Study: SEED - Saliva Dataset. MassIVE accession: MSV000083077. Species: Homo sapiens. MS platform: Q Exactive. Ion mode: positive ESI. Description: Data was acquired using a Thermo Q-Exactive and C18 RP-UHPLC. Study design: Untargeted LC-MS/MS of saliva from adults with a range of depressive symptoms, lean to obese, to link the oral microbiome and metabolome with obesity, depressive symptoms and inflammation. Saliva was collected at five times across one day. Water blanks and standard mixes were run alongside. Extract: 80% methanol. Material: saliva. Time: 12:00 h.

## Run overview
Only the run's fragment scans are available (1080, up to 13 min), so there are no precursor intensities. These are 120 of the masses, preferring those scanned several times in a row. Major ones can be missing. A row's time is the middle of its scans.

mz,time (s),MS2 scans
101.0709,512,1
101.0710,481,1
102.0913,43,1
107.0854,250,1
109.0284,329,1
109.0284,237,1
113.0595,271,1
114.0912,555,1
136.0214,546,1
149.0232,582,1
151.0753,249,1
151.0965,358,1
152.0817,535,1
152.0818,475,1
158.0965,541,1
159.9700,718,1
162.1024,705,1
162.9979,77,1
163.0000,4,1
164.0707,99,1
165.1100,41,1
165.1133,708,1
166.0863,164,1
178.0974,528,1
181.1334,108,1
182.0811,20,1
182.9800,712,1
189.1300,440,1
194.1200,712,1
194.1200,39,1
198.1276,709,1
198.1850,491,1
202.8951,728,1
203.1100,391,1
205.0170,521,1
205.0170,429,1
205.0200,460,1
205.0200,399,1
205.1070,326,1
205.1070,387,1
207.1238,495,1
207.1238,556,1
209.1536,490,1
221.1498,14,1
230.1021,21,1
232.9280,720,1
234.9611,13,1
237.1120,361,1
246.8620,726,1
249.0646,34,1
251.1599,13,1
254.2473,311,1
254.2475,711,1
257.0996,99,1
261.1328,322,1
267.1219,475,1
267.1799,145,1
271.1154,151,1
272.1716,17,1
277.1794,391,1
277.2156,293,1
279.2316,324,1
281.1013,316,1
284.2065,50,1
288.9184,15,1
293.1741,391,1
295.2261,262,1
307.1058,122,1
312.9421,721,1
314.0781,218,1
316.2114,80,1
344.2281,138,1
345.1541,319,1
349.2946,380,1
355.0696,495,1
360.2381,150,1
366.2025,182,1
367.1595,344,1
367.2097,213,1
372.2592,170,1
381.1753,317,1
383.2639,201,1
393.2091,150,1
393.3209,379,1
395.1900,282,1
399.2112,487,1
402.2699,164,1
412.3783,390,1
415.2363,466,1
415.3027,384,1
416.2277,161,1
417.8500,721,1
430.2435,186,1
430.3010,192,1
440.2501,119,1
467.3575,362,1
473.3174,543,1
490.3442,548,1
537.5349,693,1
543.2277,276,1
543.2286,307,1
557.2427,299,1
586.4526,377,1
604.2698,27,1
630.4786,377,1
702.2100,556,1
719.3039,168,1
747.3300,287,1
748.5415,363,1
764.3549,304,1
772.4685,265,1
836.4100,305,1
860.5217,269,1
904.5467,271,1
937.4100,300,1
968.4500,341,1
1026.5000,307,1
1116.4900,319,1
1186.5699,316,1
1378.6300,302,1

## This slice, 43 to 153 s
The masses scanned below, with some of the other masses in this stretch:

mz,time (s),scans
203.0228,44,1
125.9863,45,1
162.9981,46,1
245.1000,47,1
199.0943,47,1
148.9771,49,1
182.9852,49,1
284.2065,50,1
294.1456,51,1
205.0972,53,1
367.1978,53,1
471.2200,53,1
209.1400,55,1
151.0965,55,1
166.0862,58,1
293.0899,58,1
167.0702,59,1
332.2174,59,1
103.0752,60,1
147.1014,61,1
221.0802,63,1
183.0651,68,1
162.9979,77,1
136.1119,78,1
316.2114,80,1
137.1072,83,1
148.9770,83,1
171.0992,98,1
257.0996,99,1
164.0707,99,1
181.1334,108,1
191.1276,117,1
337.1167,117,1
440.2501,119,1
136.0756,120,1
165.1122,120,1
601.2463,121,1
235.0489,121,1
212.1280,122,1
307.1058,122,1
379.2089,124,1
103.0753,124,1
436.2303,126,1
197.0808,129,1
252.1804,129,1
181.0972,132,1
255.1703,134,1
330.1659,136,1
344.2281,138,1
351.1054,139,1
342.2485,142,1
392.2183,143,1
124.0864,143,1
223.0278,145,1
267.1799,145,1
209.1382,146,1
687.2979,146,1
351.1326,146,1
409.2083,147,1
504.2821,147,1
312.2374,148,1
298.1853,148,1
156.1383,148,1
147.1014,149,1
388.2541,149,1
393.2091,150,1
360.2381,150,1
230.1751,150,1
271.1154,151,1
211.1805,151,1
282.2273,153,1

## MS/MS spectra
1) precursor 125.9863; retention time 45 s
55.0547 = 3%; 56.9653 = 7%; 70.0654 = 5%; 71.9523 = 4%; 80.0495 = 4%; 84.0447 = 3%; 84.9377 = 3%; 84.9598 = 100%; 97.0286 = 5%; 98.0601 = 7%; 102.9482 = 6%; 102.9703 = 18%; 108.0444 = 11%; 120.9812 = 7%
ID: Likely calcium adduct ion: CaC3H4NO2+. Estimated probability 0.65.

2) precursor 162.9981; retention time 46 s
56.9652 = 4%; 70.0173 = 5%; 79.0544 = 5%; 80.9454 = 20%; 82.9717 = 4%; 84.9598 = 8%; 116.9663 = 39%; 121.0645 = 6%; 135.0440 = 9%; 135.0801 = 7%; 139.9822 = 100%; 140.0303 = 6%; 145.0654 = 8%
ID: Likely inorganic or metal-containing ion. Estimated probability 0.80.

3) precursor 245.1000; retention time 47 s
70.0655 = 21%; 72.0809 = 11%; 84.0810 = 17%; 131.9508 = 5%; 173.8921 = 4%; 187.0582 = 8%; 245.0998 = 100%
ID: Tentative composition C14H14NO3+. The selected precursor is its M+1 isotope peak.

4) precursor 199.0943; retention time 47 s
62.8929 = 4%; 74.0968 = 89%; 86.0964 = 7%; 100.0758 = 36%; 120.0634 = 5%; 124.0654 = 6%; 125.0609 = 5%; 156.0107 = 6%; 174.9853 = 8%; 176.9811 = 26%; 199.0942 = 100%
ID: Tentative composition C8H16NaO4+. This ion alone may not settle the call. Much of the strong signal is not assigned to this ion.

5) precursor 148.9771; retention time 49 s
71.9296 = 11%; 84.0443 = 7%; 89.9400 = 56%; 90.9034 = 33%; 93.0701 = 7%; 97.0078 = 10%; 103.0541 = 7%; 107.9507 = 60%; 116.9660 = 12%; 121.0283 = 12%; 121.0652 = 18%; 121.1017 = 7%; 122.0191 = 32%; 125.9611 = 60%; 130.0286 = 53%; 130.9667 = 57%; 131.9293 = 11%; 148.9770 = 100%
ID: Likely iron adduct ion: FeC2H7NO3+. Estimated probability 0.97.

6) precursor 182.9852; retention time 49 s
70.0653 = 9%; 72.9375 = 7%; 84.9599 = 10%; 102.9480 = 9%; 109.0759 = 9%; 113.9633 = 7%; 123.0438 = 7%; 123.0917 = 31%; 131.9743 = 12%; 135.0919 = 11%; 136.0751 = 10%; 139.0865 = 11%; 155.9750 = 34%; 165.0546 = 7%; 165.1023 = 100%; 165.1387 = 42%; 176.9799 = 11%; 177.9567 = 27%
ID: Likely inorganic or metal-containing ion. This scan alone may not settle the call. Estimated probability 0.78.

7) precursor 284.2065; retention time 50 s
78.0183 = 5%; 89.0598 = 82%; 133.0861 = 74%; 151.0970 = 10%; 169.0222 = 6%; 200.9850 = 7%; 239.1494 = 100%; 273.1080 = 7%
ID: Tentatively 3,6,9,12,15-Pentaoxaheptadecan-1-ol, CCOCCOCCOCCOCCOCCO (C12H26O6, [M+NH4]+). Estimated probability 0.54. Class: Organooxygen compounds.
Ranked candidates for C12H26O6 [M+NH4]+: 0.54 3,6,9,12,15-Pentaoxaheptadecan-1-ol, CCOCCOCCOCCOCCOCCO; 0.46 something else
Peak assignments: 239.1494 C10H23O6+; 151.0970 C6H15O4+; 133.0861 C6H13O3+; 89.0598 C4H9O2+

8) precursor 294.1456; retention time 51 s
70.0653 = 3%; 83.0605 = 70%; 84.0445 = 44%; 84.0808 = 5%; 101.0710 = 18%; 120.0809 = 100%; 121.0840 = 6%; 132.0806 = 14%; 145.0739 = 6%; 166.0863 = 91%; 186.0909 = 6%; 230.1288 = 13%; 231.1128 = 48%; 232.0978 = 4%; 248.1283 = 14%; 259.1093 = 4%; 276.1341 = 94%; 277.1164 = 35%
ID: Tentatively Gln-Phe, NC(=O)CCC(N)C(=O)NC(Cc1ccccc1)C(=O)O or a related isomer (C14H19N3O4, [M+H]+). Estimated probability 0.69. Class: Carboxylic acids and derivatives.
Peak assignments: 276.1341 C14H18N3O3+; 231.1128 C13H15N2O2+; 230.1288 C13H16N3O+; 186.0909 C12H12NO+; 166.0863 C9H12NO2+; 132.0806 C9H10N+; 120.0809 C8H10N+; 101.0710 C4H9N2O+; 84.0808 C5H10N+; 84.0445 C4H6NO+; 83.0605 C4H7N2+

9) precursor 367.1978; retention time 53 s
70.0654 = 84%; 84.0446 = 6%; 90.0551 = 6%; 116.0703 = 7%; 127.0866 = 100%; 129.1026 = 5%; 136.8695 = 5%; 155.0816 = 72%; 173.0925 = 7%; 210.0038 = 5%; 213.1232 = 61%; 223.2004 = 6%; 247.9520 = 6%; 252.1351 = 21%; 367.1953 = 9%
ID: Tentatively NCC(=O)N1CCCC1C(=O)N1CCCC1C(=O)N1CCCC1C(=O)O or a related isomer (C17H26N4O5, [M+H]+). Estimated probability 0.65. Class: Polypeptides.
Peak assignments: 367.1953 precursor; 252.1351 C12H18N3O3+; 213.1232 C10H17N2O3+; 173.0925 C7H13N2O3+; 155.0816 C7H11N2O2+; 129.1026 C6H13N2O+; 127.0866 C6H11N2O+; 116.0703 C5H10NO2+; 90.0551 C3H8NO2+; 84.0446 C4H6NO+; 70.0654 C4H8N+

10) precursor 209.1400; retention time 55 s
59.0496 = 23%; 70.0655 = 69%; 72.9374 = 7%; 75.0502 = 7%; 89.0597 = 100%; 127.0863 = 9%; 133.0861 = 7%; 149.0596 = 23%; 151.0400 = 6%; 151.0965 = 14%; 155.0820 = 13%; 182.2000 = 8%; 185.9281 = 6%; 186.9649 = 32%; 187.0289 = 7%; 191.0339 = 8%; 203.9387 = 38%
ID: Small ions: 151.0965 C6H15O4+, 133.0861 C6H13O3+, 127.0863 C6H11N2O+, 89.0597 C4H9O2+, 70.0655 C4H8N+, 59.0496 C3H7O+. No confident formula. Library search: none.

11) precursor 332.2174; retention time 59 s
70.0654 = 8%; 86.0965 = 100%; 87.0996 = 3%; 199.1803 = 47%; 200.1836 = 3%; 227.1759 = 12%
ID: Ion C15H30N3O5+, likely [M+H]+ of C15H29N3O5; structure open. Estimated probability 0.96. Class: Polypeptides.
Ranked candidates for C15H29N3O5 [M+H]+: 0.09 Ile-Ile-Ser, CCC(C)C(N)C(=O)NC(C(=O)NC(CO)C(=O)O)C(C)CC; 0.08 Ile-Leu-Ser, CCC(C)C(N)C(=O)NC(CC(C)C)C(=O)NC(CO)C(=O)O; 0.07 Leu-Ile-Ser, CCC(C)C(NC(=O)C(N)CC(C)C)C(=O)NC(CO)C(=O)O; 0.05 Leu-Leu-Ser, CC(C)CC(N)C(=O)NC(CC(C)C)C(=O)NC(CO)C(=O)O; 0.71 something else
Peak assignments: 227.1759 C12H23N2O2+; 199.1803 C11H23N2O+; 86.0965 C5H12N+; 70.0654 C4H8N+

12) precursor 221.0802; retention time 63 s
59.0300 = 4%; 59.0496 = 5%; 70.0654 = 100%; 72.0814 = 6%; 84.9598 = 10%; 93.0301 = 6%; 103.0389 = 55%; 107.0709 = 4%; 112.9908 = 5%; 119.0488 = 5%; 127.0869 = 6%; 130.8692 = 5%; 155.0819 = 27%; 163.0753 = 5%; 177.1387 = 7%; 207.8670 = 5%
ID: Small ions: 155.0819 C7H11N2O2+, 127.0869 C6H11N2O+, 103.0389 C4H7O3+, 70.0654 C4H8N+, 59.0496 C3H7O+. No confident formula. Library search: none.

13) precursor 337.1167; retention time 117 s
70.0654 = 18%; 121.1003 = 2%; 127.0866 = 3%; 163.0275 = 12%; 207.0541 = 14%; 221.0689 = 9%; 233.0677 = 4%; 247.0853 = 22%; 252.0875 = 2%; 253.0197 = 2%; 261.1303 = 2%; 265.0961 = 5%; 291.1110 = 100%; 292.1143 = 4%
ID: Mass differences fit CH2O2 to 291.1110. Small ions: 70.0654 C4H8N+. No confident formula. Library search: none.

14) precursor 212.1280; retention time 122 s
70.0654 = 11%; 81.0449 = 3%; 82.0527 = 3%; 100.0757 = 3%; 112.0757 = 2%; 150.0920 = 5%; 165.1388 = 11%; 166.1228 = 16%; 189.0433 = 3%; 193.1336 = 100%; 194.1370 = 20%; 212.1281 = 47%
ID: The ion is C11H18NO3+. This scan alone may not settle the call.

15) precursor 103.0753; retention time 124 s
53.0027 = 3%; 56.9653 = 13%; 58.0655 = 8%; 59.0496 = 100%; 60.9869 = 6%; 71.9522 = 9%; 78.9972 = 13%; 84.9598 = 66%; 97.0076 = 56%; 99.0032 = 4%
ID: The ion is C5H11O2+. Much of the strong signal is not assigned to this ion.

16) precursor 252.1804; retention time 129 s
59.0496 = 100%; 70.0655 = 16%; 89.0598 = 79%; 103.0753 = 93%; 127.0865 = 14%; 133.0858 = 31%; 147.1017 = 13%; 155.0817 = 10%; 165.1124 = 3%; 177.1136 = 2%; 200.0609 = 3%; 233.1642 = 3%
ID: The ion is C11H26NO5+. Estimated probability 0.98. Class: Organooxygen compounds.
Ranked candidates for C11H25NO5 [M+H]+: 0.24 2-[2-[2-[2-(2-methoxyethoxy)ethoxy]ethoxy]ethoxy]ethanamine, COCCOCCOCCOCCOCCN; 0.76 something else
Peak assignments: 147.1017 C7H15O3+; 133.0858 C6H13O3+; 103.0753 C5H11O2+; 89.0598 C4H9O2+; 70.0655 C4H8N+; 59.0496 C3H7O+

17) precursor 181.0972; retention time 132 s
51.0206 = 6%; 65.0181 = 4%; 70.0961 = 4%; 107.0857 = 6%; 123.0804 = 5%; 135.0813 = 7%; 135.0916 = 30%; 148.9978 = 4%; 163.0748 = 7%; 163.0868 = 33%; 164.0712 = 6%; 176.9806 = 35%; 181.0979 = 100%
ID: The ion is C9H13N2O2+. This scan alone may not settle the call. Estimated probability 0.90.
Peak assignments: 181.0979 precursor; 164.0712 C9H10NO2+; 163.0868 C9H11N2O+; 135.0916 C8H11N2+; 123.0804 C8H11O+; 107.0857 C8H11+

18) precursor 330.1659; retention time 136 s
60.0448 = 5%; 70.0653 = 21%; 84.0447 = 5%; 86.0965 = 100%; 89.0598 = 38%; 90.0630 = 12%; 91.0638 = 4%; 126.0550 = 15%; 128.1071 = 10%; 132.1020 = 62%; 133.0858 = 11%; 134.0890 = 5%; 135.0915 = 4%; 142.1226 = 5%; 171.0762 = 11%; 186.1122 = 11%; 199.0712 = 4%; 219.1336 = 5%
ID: Ion C14H24N3O6+, likely [M+H]+ of C14H23N3O6; structure open. Estimated probability 0.73. Class: Carboxylic acids and derivatives.
Ranked candidates for C14H23N3O6 [M+H]+: 0.07 CC(C)CC(NC(=O)C(CO)NC(=O)C1CCC(=O)N1)C(=O)O (in silico); 0.07 CCC(C)C(NC(=O)C(CO)NC(=O)C1CCC(=O)N1)C(=O)O (in silico); 0.86 something else
Peak assignments: 219.1336 C9H19N2O4+; 186.1122 C9H16NO3+; 171.0762 C7H11N2O3+; 142.1226 C8H16NO+; 133.0858 C6H13O3+; 132.1020 C6H14NO2+; 128.1071 C7H14NO+; 126.0550 C6H8NO2+; 89.0598 C4H9O2+; 86.0965 C5H12N+; 84.0447 C4H6NO+; 70.0653 C4H8N+; 60.0448 C2H6NO+

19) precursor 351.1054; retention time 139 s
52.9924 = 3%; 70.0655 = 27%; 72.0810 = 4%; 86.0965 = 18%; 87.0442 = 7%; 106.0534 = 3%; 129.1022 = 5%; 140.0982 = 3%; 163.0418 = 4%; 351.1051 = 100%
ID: Small ions: 129.1022 C6H13N2O+, 87.0442 C4H7O2+, 86.0965 C5H12N+, 72.0810 C4H10N+, 70.0655 C4H8N+. No confident formula. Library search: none.

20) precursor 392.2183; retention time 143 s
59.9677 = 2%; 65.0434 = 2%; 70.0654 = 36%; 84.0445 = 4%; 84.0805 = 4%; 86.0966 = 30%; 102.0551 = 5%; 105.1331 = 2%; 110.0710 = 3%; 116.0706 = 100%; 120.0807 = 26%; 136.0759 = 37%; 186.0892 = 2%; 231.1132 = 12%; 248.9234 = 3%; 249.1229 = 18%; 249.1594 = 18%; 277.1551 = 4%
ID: Tentatively Tyr-Ile-Pro, CCC(C)C(NC(=O)C(N)Cc1ccc(O)cc1)C(=O)N1CCCC1C(=O)O or a related isomer (C20H29N3O5, [M+H]+). Estimated probability 0.51.
Peak assignments: 249.1594 C14H21N2O2+; 249.1229 C13H17N2O3+; 231.1132 C13H15N2O2+; 136.0759 C8H10NO+; 120.0807 C8H10N+; 116.0706 C5H10NO2+; 102.0551 C4H8NO2+; 86.0966 C5H12N+; 84.0805 C5H10N+; 84.0445 C4H6NO+; 70.0654 C4H8N+

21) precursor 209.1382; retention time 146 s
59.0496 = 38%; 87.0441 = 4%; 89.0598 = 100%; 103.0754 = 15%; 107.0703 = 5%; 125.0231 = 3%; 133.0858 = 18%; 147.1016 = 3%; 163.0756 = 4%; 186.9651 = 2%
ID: Ion C9H21O5+, likely [M+H]+ of C9H20O5; structure open. Estimated probability 0.99. Class: Organooxygen compounds.
Ranked candidates for C9H20O5 [M+H]+: 0.16 2-[2-[2-(2-hydroxyethoxy)ethoxy]ethoxy]propan-1-ol, CC(CO)OCCOCCOCCO (in silico); 0.06 COCCOCCOCCOCCO; 0.78 something else
Peak assignments: 133.0858 C6H13O3+; 107.0703 C4H11O3+; 103.0754 C5H11O2+; 89.0598 C4H9O2+; 59.0496 C3H7O+

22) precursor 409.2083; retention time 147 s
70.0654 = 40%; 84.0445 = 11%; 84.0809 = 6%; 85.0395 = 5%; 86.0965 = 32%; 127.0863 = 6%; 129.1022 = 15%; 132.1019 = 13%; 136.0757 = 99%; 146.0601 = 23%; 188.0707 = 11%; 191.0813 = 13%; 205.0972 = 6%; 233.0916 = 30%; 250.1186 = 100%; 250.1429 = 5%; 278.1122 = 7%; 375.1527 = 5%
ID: Ion C19H29N4O6+, likely [M+H]+ of C19H28N4O6; structure open. Estimated probability 0.98. Class: Polypeptides.
Ranked candidates for C19H28N4O6 [M+H]+: 0.07 Asn-Tyr-Leu, CC(C)CC(NC(=O)C(Cc1ccc(O)cc1)NC(=O)C(N)CC(N)=O)C(=O)O; 0.04 Asn-Tyr-Ile, CCC(C)C(NC(=O)C(Cc1ccc(O)cc1)NC(=O)C(N)CC(N)=O)C(=O)O; 0.89 something else
Peak assignments: 250.1429 C14H20NO3+; 250.1186 C12H16N3O3+; 233.0916 C12H13N2O3+; 205.0972 C11H13N2O2+; 191.0813 C10H11N2O2+; 188.0707 C11H10NO2+; 146.0601 C9H8NO+; 136.0757 C8H10NO+; 132.1019 C6H14NO2+; 129.1022 C6H13N2O+; 127.0863 C6H11N2O+; 86.0965 C5H12N+; 85.0395 C3H5N2O+; 84.0809 C5H10N+; 84.0445 C4H6NO+; 70.0654 C4H8N+

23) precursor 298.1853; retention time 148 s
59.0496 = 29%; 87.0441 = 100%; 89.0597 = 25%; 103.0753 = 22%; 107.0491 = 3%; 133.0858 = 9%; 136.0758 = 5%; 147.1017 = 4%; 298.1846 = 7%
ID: Ion C12H28NO7+, likely [M+NH4]+ of C12H24O7; structure open. Estimated probability 0.85.
Ranked candidates for C12H24O7 [M+NH4]+: 0.12 COCCOCCOCCOCCOCC(=O)OC; 0.09 COCCOCCOCCOCC(=O)OCCOC (in silico); 0.79 something else
Peak assignments: 298.1846 precursor; 133.0858 C6H13O3+; 103.0753 C5H11O2+; 89.0597 C4H9O2+; 87.0441 C4H7O2+; 59.0496 C3H7O+

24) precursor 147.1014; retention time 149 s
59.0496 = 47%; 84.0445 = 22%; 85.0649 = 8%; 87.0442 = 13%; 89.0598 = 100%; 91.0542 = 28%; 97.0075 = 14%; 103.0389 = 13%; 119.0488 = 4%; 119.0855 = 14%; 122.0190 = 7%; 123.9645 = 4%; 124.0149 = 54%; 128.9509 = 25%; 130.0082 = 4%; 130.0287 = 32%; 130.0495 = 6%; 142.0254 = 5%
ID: Ion C7H15O3+, likely [M+H]+ of C7H14O3; structure open.

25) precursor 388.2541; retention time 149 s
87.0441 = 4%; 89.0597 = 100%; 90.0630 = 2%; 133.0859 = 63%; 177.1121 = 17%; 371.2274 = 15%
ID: [M+NH4]+ of C16H34O9: Octaethylene glycol, OCCOCCOCCOCCOCCOCCOCCOCCO. Estimated probability 0.90. Class: Organooxygen compounds.
Ranked candidates for C16H34O9 [M+NH4]+: 0.90 Octaethylene glycol, OCCOCCOCCOCCOCCOCCOCCOCCO; 0.10 something else
Peak assignments: 371.2274 C16H35O9+; 177.1121 C8H17O4+ from *CCOCCOCCOCCO; 133.0859 C6H13O3+ from *CCOCCOCCO; 89.0597 C4H9O2+ from *CCOCCO

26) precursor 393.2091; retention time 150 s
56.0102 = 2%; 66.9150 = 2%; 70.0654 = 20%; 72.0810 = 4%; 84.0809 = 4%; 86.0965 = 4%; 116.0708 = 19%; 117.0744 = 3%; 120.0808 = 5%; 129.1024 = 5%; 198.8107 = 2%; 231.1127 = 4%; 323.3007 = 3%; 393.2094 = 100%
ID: Elutes with scan 25, and the two masses fit one molecule, C16H34O9, as [M+NH4]+ there and [M+Na]+ here. Going by this scan only: Candidate ion formulas, none certain: C14H29N6O7+ 0.57. The first would be C14H28N6O7 as [M+H]+. If C14H29N6O7+: peaks explained: 129.1024 C6H13N2O+, 120.0808 C8H10N+, 116.0708 C5H10NO2+, 86.0965 C5H12N+, 84.0809 C5H10N+, 72.0810 C4H10N+, 70.0654 C4H8N+. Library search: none.

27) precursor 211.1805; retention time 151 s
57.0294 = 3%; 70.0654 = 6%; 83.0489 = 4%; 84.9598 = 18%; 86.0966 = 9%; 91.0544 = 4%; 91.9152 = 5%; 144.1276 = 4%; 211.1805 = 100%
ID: Tentative composition C12H23N2O+.

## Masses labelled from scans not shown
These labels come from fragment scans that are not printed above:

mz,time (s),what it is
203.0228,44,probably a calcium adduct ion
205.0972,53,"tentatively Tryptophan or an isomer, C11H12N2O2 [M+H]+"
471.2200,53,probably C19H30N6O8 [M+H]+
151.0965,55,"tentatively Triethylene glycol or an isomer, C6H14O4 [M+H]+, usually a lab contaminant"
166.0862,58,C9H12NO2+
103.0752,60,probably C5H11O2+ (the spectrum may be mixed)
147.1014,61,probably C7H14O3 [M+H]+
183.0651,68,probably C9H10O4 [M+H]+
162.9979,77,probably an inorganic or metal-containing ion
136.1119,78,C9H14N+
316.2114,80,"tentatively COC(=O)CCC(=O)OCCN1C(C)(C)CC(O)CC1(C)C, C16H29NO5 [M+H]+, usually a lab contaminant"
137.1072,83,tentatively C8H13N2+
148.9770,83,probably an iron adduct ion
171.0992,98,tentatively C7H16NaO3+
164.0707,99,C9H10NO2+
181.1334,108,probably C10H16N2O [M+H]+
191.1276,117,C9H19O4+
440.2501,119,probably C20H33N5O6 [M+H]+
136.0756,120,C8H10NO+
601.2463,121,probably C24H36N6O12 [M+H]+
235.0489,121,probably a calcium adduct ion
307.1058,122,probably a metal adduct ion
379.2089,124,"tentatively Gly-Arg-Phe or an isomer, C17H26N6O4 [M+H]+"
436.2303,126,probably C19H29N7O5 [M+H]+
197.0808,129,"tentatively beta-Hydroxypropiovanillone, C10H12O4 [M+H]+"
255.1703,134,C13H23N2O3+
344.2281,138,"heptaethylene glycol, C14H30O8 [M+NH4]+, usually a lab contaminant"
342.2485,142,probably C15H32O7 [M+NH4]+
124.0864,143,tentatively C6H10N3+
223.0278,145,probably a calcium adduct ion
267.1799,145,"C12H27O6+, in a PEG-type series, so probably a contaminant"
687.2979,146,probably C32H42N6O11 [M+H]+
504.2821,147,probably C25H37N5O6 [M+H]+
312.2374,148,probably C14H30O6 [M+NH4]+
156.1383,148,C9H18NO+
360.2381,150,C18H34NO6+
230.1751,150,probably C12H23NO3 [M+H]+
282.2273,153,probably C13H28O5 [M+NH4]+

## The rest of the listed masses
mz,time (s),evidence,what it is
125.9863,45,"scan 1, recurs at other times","probably a calcium adduct ion (perhaps background, or a peak's tail)"
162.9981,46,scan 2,probably an inorganic or metal-containing ion
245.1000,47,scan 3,perhaps an isotope peak of C14H14NO3+
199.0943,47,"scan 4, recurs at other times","tentatively C8H16NaO4+ (the spectrum may be mixed) (perhaps background, or a peak's tail)"
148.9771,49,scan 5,probably an iron adduct ion
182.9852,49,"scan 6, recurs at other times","probably an inorganic or metal-containing ion (perhaps background, or a peak's tail)"
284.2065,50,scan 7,"tentatively 3,6,9,12,15-Pentaoxaheptadecan-1-ol, C12H26O6 [M+NH4]+, usually a lab contaminant"
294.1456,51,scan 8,"tentatively Gln-Phe or an isomer, C14H19N3O4 [M+H]+"
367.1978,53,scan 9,"tentatively NCC(=O)N1CCCC1C(=O)N1CCCC1C(=O)N1CCCC1C(=O)O or an isomer, C17H26N4O5 [M+H]+"
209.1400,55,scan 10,not assigned
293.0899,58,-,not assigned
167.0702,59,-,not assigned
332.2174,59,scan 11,probably C15H29N3O5 [M+H]+
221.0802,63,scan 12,not assigned
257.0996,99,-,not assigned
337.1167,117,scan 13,not assigned
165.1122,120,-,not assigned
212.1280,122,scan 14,probably C11H18NO3+
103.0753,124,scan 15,probably C5H11O2+ (the spectrum may be mixed)
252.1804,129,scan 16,C11H26NO5+
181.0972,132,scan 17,probably C9H13N2O2+
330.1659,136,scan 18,probably C14H23N3O6 [M+H]+
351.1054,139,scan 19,not assigned
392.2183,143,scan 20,"tentatively Tyr-Ile-Pro or an isomer, C20H29N3O5 [M+H]+"
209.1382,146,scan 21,probably C9H20O5 [M+H]+
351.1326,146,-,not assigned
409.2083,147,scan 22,probably C19H28N4O6 [M+H]+
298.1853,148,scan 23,probably C12H24O7 [M+NH4]+
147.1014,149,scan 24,probably C7H14O3 [M+H]+
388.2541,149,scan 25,"Octaethylene glycol, C16H34O9 [M+NH4]+, usually a lab contaminant"
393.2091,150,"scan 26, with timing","probably [M+Na]+ of the molecule that gives 388.2541 (Octaethylene glycol), usually a lab contaminant"
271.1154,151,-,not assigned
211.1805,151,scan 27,tentatively C12H23N2O+

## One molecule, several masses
- At 149 s, 2 masses probably come from one molecule, Octaethylene glycol (C16H34O9), usually a lab contaminant: 388.2541 [M+NH4]+ and 393.2091 [M+Na]+.